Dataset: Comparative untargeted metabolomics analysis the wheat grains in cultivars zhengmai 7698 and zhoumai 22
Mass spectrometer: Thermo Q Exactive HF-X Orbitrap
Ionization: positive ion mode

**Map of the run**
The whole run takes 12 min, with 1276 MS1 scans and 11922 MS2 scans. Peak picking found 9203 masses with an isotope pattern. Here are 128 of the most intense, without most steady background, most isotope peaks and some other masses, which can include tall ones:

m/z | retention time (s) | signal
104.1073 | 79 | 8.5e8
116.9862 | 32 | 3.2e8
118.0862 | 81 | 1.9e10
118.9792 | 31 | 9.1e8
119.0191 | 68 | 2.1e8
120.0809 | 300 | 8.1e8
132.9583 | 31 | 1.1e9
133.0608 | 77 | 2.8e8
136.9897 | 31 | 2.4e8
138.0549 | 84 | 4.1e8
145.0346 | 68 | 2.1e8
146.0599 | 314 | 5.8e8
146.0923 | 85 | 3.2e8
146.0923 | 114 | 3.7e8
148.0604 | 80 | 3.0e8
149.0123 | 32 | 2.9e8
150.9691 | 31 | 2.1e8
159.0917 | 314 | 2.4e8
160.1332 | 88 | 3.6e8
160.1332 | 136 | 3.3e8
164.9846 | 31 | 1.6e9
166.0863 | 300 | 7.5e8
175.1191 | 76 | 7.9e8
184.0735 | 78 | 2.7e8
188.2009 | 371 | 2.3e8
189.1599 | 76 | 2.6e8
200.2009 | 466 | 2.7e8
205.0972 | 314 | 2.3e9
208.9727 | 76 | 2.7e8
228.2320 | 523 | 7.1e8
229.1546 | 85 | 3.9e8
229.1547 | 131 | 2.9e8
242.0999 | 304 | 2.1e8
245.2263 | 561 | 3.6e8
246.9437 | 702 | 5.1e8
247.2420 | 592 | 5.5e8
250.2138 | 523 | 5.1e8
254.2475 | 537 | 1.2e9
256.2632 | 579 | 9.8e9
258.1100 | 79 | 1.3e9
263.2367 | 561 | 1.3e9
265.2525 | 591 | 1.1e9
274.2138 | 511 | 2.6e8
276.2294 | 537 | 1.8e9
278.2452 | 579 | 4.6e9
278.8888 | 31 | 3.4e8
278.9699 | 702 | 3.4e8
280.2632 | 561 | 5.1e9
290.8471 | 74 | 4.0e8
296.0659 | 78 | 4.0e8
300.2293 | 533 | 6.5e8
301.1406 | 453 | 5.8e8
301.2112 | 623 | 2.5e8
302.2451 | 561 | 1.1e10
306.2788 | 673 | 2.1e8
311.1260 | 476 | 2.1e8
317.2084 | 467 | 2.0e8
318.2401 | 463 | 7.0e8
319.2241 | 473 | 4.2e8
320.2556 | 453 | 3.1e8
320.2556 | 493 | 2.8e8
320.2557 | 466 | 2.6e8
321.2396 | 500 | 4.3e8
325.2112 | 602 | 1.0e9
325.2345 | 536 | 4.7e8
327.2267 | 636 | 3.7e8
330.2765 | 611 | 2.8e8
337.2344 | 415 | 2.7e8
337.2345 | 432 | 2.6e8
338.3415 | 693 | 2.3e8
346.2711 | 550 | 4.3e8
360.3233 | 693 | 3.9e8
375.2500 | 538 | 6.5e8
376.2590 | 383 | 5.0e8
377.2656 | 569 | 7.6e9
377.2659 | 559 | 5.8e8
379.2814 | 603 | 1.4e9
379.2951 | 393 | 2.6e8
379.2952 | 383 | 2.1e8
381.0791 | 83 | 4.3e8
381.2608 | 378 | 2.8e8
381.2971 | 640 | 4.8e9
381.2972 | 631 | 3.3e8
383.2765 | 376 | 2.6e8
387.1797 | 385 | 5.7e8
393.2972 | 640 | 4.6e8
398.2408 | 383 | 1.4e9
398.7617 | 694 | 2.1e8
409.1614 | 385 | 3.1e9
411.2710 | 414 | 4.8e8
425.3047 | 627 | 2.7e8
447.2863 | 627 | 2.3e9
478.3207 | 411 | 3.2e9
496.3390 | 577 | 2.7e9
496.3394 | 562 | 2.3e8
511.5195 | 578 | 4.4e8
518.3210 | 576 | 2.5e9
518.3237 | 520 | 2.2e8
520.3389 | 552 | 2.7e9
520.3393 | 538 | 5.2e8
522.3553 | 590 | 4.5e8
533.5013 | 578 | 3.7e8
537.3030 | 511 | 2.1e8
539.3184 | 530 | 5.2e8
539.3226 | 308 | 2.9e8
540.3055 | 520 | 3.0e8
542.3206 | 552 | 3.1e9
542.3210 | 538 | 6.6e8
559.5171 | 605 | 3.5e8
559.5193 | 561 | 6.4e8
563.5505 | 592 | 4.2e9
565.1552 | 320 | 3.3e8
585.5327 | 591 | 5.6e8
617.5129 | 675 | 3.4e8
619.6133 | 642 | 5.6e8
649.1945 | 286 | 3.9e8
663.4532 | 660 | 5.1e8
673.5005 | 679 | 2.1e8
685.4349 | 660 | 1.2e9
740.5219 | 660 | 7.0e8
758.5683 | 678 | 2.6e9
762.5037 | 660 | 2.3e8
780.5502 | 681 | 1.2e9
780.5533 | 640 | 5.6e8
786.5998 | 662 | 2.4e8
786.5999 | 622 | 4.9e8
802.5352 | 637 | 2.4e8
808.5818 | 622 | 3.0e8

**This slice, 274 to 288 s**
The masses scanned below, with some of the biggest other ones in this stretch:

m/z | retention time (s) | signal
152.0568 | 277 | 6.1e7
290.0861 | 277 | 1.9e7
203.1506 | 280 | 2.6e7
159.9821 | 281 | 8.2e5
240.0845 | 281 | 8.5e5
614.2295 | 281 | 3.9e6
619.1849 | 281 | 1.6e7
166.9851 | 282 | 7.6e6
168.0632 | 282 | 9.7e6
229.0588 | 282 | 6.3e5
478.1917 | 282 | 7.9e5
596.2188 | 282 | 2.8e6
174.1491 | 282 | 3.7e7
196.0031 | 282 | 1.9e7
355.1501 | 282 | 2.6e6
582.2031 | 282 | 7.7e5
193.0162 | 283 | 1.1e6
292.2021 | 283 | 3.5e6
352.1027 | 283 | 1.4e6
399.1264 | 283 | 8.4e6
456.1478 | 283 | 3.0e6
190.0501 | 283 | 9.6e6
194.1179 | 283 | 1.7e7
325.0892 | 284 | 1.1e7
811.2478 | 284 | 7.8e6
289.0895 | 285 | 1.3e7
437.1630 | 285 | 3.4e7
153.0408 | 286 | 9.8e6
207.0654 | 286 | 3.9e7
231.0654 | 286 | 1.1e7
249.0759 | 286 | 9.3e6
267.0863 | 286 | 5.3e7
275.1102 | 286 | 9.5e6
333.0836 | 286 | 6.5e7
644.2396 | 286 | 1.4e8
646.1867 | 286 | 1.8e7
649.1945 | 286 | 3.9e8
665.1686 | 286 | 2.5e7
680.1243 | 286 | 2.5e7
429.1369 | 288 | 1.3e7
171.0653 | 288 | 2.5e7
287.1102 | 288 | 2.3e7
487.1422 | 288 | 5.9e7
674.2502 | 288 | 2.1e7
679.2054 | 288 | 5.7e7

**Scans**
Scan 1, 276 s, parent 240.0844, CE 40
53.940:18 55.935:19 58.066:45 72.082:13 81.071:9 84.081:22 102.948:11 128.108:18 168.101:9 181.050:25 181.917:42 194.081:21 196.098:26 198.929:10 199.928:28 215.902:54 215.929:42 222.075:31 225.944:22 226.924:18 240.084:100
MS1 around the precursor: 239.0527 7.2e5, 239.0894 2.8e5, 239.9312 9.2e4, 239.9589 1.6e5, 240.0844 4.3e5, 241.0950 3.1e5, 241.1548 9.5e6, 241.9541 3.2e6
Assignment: Mass differences fit H2O to 222.075. Low-mass fragments fit 128.108 C7H14NO+, 84.081 C5H10N+, 72.082 C4H10N+, 58.066 C3H8N+. Possible markers: 84.081 (lysine or pipecolate immonium). No confident formula. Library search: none.

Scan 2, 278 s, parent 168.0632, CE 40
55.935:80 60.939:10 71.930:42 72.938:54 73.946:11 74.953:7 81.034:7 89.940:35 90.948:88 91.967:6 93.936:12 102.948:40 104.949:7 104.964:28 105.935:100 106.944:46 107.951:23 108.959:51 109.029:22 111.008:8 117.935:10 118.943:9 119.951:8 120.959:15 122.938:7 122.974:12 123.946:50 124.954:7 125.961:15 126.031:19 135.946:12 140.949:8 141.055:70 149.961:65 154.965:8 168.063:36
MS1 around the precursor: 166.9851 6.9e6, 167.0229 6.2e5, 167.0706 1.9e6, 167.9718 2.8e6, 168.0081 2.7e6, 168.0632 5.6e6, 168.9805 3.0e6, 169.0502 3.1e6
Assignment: Reads as inorganic or metal-containing ion. The spectrum may be mixed.

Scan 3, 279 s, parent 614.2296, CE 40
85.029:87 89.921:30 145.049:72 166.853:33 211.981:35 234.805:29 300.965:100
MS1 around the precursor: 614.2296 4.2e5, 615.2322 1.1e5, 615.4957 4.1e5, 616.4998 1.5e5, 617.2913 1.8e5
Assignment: Ion C24H40NO17+, likely [M+NH4]+ of C24H36O17; structure open.
Peaks:
85.029 C4H5O2+
145.049 C6H9O4+
Ranked candidates for C24H36O17 [M+NH4]+:
OCC1OC(OC2C(CO)OC(OC3C(CO)OC(Oc4ccc(O)cc4)C(O)C3O)C(O)C2O)C(O)C(O)C1O: 8%
OCC1OC(OCC2OC(Oc3ccc(O)cc3)C(OC3OC(CO)C(O)C(O)C3O)C(O)C2O)C(O)C(O)C1O (in silico): 5%
OCC1OC(OCC2OC(OCC3OC(Oc4ccc(O)cc4)C(O)C(O)C3O)C(O)C(O)C2O)C(O)C(O)C1O: 5%
not listed: 82%

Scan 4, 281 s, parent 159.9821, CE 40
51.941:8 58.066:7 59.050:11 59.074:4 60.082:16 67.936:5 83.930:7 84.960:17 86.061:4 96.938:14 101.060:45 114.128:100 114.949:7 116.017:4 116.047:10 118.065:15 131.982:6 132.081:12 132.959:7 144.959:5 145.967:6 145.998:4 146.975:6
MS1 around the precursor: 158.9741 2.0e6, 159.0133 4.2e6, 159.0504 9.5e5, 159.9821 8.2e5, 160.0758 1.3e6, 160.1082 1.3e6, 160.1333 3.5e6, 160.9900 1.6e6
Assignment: No confident formula. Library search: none. The spectrum may be mixed.

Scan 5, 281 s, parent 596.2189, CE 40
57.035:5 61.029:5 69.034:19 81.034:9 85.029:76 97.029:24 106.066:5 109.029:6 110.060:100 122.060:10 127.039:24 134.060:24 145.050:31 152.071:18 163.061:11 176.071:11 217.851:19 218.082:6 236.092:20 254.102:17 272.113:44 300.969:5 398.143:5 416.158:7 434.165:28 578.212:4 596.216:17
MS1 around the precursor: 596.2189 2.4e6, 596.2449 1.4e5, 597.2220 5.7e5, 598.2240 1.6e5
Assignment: Composition C24H38NO16+; not identified further.
Peaks:
57.035 C3H5O+
61.029 C2H5O2+
69.034 C4H5O+
81.034 C5H5O+
85.029 C4H5O2+
97.029 C5H5O2+
106.066 C7H8N+
109.029 C6H5O2+
110.060 C6H8NO+
122.060 C7H8NO+
127.039 C6H7O3+
134.060 C8H8NO+
145.050 C6H9O4+
152.071 C8H10NO2+
163.061 C6H11O5+
176.071 C10H10NO2+
218.082 C12H12NO3+
236.092 C12H14NO4+
254.102 C12H16NO5+
272.113 C12H18NO6+
434.165 C18H28NO11+
578.212 C24H36NO15+ (loss of H2O)
596.216 C24H38NO16+ precursor

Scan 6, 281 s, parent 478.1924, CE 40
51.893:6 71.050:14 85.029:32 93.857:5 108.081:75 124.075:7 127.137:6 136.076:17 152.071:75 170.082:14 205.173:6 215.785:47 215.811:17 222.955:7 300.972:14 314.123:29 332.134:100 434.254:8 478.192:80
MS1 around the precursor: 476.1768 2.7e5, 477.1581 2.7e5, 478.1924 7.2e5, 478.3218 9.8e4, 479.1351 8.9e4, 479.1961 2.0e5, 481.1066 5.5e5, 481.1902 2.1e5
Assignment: Ion C20H32NO12+, likely [M+H]+ of C20H31NO12; structure open.
Peaks:
71.050 C4H7O+
85.029 C4H5O2+
108.081 C7H10N+
124.075 C7H10NO+
136.076 C8H10NO+
152.071 C8H10NO2+
170.082 C8H12NO3+
332.134 C14H22NO8+
478.192 C20H32NO12+ precursor

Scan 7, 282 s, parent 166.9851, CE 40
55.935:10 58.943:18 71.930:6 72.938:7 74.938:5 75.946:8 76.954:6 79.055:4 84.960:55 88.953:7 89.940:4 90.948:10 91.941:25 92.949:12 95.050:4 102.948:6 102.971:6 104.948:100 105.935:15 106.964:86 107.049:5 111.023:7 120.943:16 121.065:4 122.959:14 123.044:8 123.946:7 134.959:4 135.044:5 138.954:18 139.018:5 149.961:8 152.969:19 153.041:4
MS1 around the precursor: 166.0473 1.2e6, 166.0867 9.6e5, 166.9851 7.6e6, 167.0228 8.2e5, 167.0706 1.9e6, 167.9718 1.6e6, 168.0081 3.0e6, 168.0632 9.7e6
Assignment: Reads as inorganic or metal-containing ion.

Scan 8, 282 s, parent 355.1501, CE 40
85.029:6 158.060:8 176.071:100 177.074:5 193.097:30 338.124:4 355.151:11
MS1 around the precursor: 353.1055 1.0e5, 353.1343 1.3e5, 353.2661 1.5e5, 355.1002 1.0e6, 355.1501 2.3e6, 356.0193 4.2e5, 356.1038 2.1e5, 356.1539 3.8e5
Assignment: Ion C16H23N2O7+, likely [M+H]+ of C16H22N2O7; structure open.
Peaks:
85.029 C4H5O2+
158.060 C10H8NO+
176.071 C10H10NO2+
193.097 C10H13N2O2+
338.124 C16H20NO7+ (loss of NH3)
355.151 C16H23N2O7+ precursor

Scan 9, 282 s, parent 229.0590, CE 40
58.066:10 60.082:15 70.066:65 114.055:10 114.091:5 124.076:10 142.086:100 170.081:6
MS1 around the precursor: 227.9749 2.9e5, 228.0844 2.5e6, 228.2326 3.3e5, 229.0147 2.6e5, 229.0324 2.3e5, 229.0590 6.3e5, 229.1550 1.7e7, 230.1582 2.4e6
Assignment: Low-mass fragments fit 114.055 C5H8NO2+, 70.066 C4H8N+, 60.082 C3H10N+, 58.066 C3H8N+. Possible markers: 70.066 (proline immonium). No confident formula. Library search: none. The spectrum may be mixed.

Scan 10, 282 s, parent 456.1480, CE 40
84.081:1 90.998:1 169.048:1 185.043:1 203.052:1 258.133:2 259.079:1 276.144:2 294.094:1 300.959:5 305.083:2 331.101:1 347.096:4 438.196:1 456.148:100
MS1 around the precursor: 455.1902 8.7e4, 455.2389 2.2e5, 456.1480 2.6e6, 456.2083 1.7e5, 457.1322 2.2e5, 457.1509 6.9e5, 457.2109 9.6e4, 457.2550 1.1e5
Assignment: Ion C18H27NNaO11+, likely [M+Na]+ of C18H27NO11; structure open.
Peaks:
84.081 C5H10N+
169.048 C6H10NaO4+
185.043 C6H10NaO5+
258.133 C12H20NO5+
259.079 C9H16NaO7+
276.144 C12H22NO6+
294.094 C12H17NNaO6+
331.101 C12H20NaO9+
347.096 C12H20NaO10+
456.148 C18H27NNaO11+ precursor

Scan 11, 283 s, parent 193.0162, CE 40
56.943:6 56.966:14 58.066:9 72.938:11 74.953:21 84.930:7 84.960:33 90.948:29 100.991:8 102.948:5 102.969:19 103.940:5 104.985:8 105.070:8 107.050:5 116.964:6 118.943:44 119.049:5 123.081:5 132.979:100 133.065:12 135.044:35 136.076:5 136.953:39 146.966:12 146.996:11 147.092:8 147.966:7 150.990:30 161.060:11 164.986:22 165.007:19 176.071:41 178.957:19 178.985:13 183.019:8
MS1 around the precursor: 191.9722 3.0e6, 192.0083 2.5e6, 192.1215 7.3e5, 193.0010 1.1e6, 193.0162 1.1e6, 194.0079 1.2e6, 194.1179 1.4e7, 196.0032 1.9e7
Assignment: Reads as inorganic or metal-containing ion. The spectrum may be mixed.

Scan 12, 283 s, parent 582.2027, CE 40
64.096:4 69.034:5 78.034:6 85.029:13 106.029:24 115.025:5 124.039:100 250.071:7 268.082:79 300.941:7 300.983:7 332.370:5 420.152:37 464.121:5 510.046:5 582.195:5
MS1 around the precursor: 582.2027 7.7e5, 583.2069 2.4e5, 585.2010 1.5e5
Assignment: Level 4: C23H36NO16+.
Peaks:
69.034 C4H5O+
85.029 C4H5O2+
250.071 C12H12NO5+
268.082 C12H14NO6+
420.152 C17H26NO11+
464.121 C21H22NO11+

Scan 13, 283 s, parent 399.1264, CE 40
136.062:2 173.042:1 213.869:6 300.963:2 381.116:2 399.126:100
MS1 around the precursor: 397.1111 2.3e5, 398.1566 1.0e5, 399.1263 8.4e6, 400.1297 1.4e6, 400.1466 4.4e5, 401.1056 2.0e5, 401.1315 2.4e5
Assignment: Tentative composition C16H24NaO10+.

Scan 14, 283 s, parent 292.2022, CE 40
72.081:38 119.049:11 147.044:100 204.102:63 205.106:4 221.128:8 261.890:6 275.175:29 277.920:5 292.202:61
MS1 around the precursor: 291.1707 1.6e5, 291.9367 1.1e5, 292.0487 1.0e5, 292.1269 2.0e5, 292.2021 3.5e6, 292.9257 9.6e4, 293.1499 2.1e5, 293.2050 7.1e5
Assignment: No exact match. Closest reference: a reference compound, NCCCCNCCCNC(=O)C=Cc1ccccc1 ([M+H]+ 276.2070), shifted by +15.9949 (+O). That gives C16H25N3O2 ([M+H]+). Reads as an extra oxygen (hydroxylated or oxidized form). The scaffold is a hypothesis.
Peaks:
72.081 C4H10N+
119.049 C8H7O+
147.044 C9H7O2+
204.102 C12H14NO2+ (loss of C4H12N2)
221.128 C12H17N2O2+ (loss of C4H9N)
275.175 C16H23N2O2+ (loss of NH3)
292.202 C16H26N3O2+ precursor

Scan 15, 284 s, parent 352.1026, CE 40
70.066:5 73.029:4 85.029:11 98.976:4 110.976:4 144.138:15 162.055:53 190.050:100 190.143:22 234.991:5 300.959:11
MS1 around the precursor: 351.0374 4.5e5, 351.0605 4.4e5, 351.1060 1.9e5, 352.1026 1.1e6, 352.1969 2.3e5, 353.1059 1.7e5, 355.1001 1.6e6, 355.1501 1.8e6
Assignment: Composition C16H18NO8+; not identified further.
Peaks:
70.066 C4H8N+
73.029 C3H5O2+
85.029 C4H5O2+
162.055 C9H8NO2+
190.050 C10H8NO3+

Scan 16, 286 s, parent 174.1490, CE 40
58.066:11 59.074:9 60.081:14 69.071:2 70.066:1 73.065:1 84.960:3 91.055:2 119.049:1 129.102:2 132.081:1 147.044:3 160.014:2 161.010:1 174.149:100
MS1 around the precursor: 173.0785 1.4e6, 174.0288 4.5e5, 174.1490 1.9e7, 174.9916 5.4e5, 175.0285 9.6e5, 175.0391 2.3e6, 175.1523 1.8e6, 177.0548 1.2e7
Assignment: Composition C9H20NO2+; not identified further. Class: Carboxylic acids and derivatives.
Peaks:
58.066 C3H8N+
60.081 C3H10N+
69.071 C5H9+
70.066 C4H8N+
73.065 C4H9O+
91.055 C7H7+
174.149 C9H20NO2+ precursor

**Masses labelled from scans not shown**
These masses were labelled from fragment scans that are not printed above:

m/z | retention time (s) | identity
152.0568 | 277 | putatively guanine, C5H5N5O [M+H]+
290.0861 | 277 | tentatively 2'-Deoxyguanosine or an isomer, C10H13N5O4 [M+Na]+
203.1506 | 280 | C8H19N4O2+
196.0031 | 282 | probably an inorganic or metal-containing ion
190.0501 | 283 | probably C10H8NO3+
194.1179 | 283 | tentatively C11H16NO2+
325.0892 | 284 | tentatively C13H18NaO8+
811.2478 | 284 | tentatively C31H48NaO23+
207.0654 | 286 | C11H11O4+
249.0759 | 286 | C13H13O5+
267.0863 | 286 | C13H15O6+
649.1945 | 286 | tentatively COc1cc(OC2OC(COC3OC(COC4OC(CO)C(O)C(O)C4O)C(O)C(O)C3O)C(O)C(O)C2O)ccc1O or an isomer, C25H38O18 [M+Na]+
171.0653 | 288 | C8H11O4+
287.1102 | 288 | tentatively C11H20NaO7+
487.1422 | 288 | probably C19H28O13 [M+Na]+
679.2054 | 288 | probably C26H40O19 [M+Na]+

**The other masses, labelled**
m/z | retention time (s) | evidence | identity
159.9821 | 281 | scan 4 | not assigned
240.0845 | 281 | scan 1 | not assigned
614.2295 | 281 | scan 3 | probably C24H36O17 [M+NH4]+
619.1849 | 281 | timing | probably [M+Na]+ of the molecule that gives 614.2295 (C24H36O17)
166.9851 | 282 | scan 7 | probably an inorganic or metal-containing ion
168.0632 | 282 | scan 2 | probably an inorganic or metal-containing ion
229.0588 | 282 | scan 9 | not assigned
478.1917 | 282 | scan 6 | probably C20H31NO12 [M+H]+
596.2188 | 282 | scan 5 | C24H38NO16+
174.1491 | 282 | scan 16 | C9H20NO2+
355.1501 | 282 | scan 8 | probably C16H22N2O7 [M+H]+
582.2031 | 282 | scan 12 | C23H36NO16+
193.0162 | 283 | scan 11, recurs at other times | probably an inorganic or metal-containing ion (perhaps background, or a peak's tail)
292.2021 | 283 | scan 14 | probably C16H25N3O2 [M+H]+
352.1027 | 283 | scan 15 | C16H18NO8+
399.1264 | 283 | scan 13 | tentatively C16H24NaO10+
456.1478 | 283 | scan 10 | probably C18H27NO11 [M+Na]+
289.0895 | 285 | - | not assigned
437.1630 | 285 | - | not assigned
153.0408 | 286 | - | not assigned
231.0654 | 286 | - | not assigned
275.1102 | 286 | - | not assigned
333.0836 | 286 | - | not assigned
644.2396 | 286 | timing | probably [M+NH4]+ of the molecule that gives 649.1945 (C25H38O18)
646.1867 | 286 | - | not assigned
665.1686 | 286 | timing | probably [M+K]+ of the molecule that gives 649.1945 (C25H38O18)
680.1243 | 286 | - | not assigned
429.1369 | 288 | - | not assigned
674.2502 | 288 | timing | probably [M+NH4]+ of the molecule that gives 679.2054 (C26H40O19)

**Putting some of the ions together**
- At 281 s, 2 masses probably come from one molecule, C24H36O17: 614.2295 [M+NH4]+ and 619.1849 [M+Na]+.
- At 286 s, 3 masses probably come from one molecule, tentatively COc1cc(OC2OC(COC3OC(COC4OC(CO)C(O)C(O)C4O)C(O)C(O)C3O)C(O)C(O)C2O)ccc1O or an isomer (C25H38O18): 649.1945 [M+Na]+, 644.2396 [M+NH4]+ and 665.1686 [M+K]+.
- At 288 s, 2 masses probably come from one molecule, C26H40O19: 679.2054 [M+Na]+ and 674.2502 [M+NH4]+.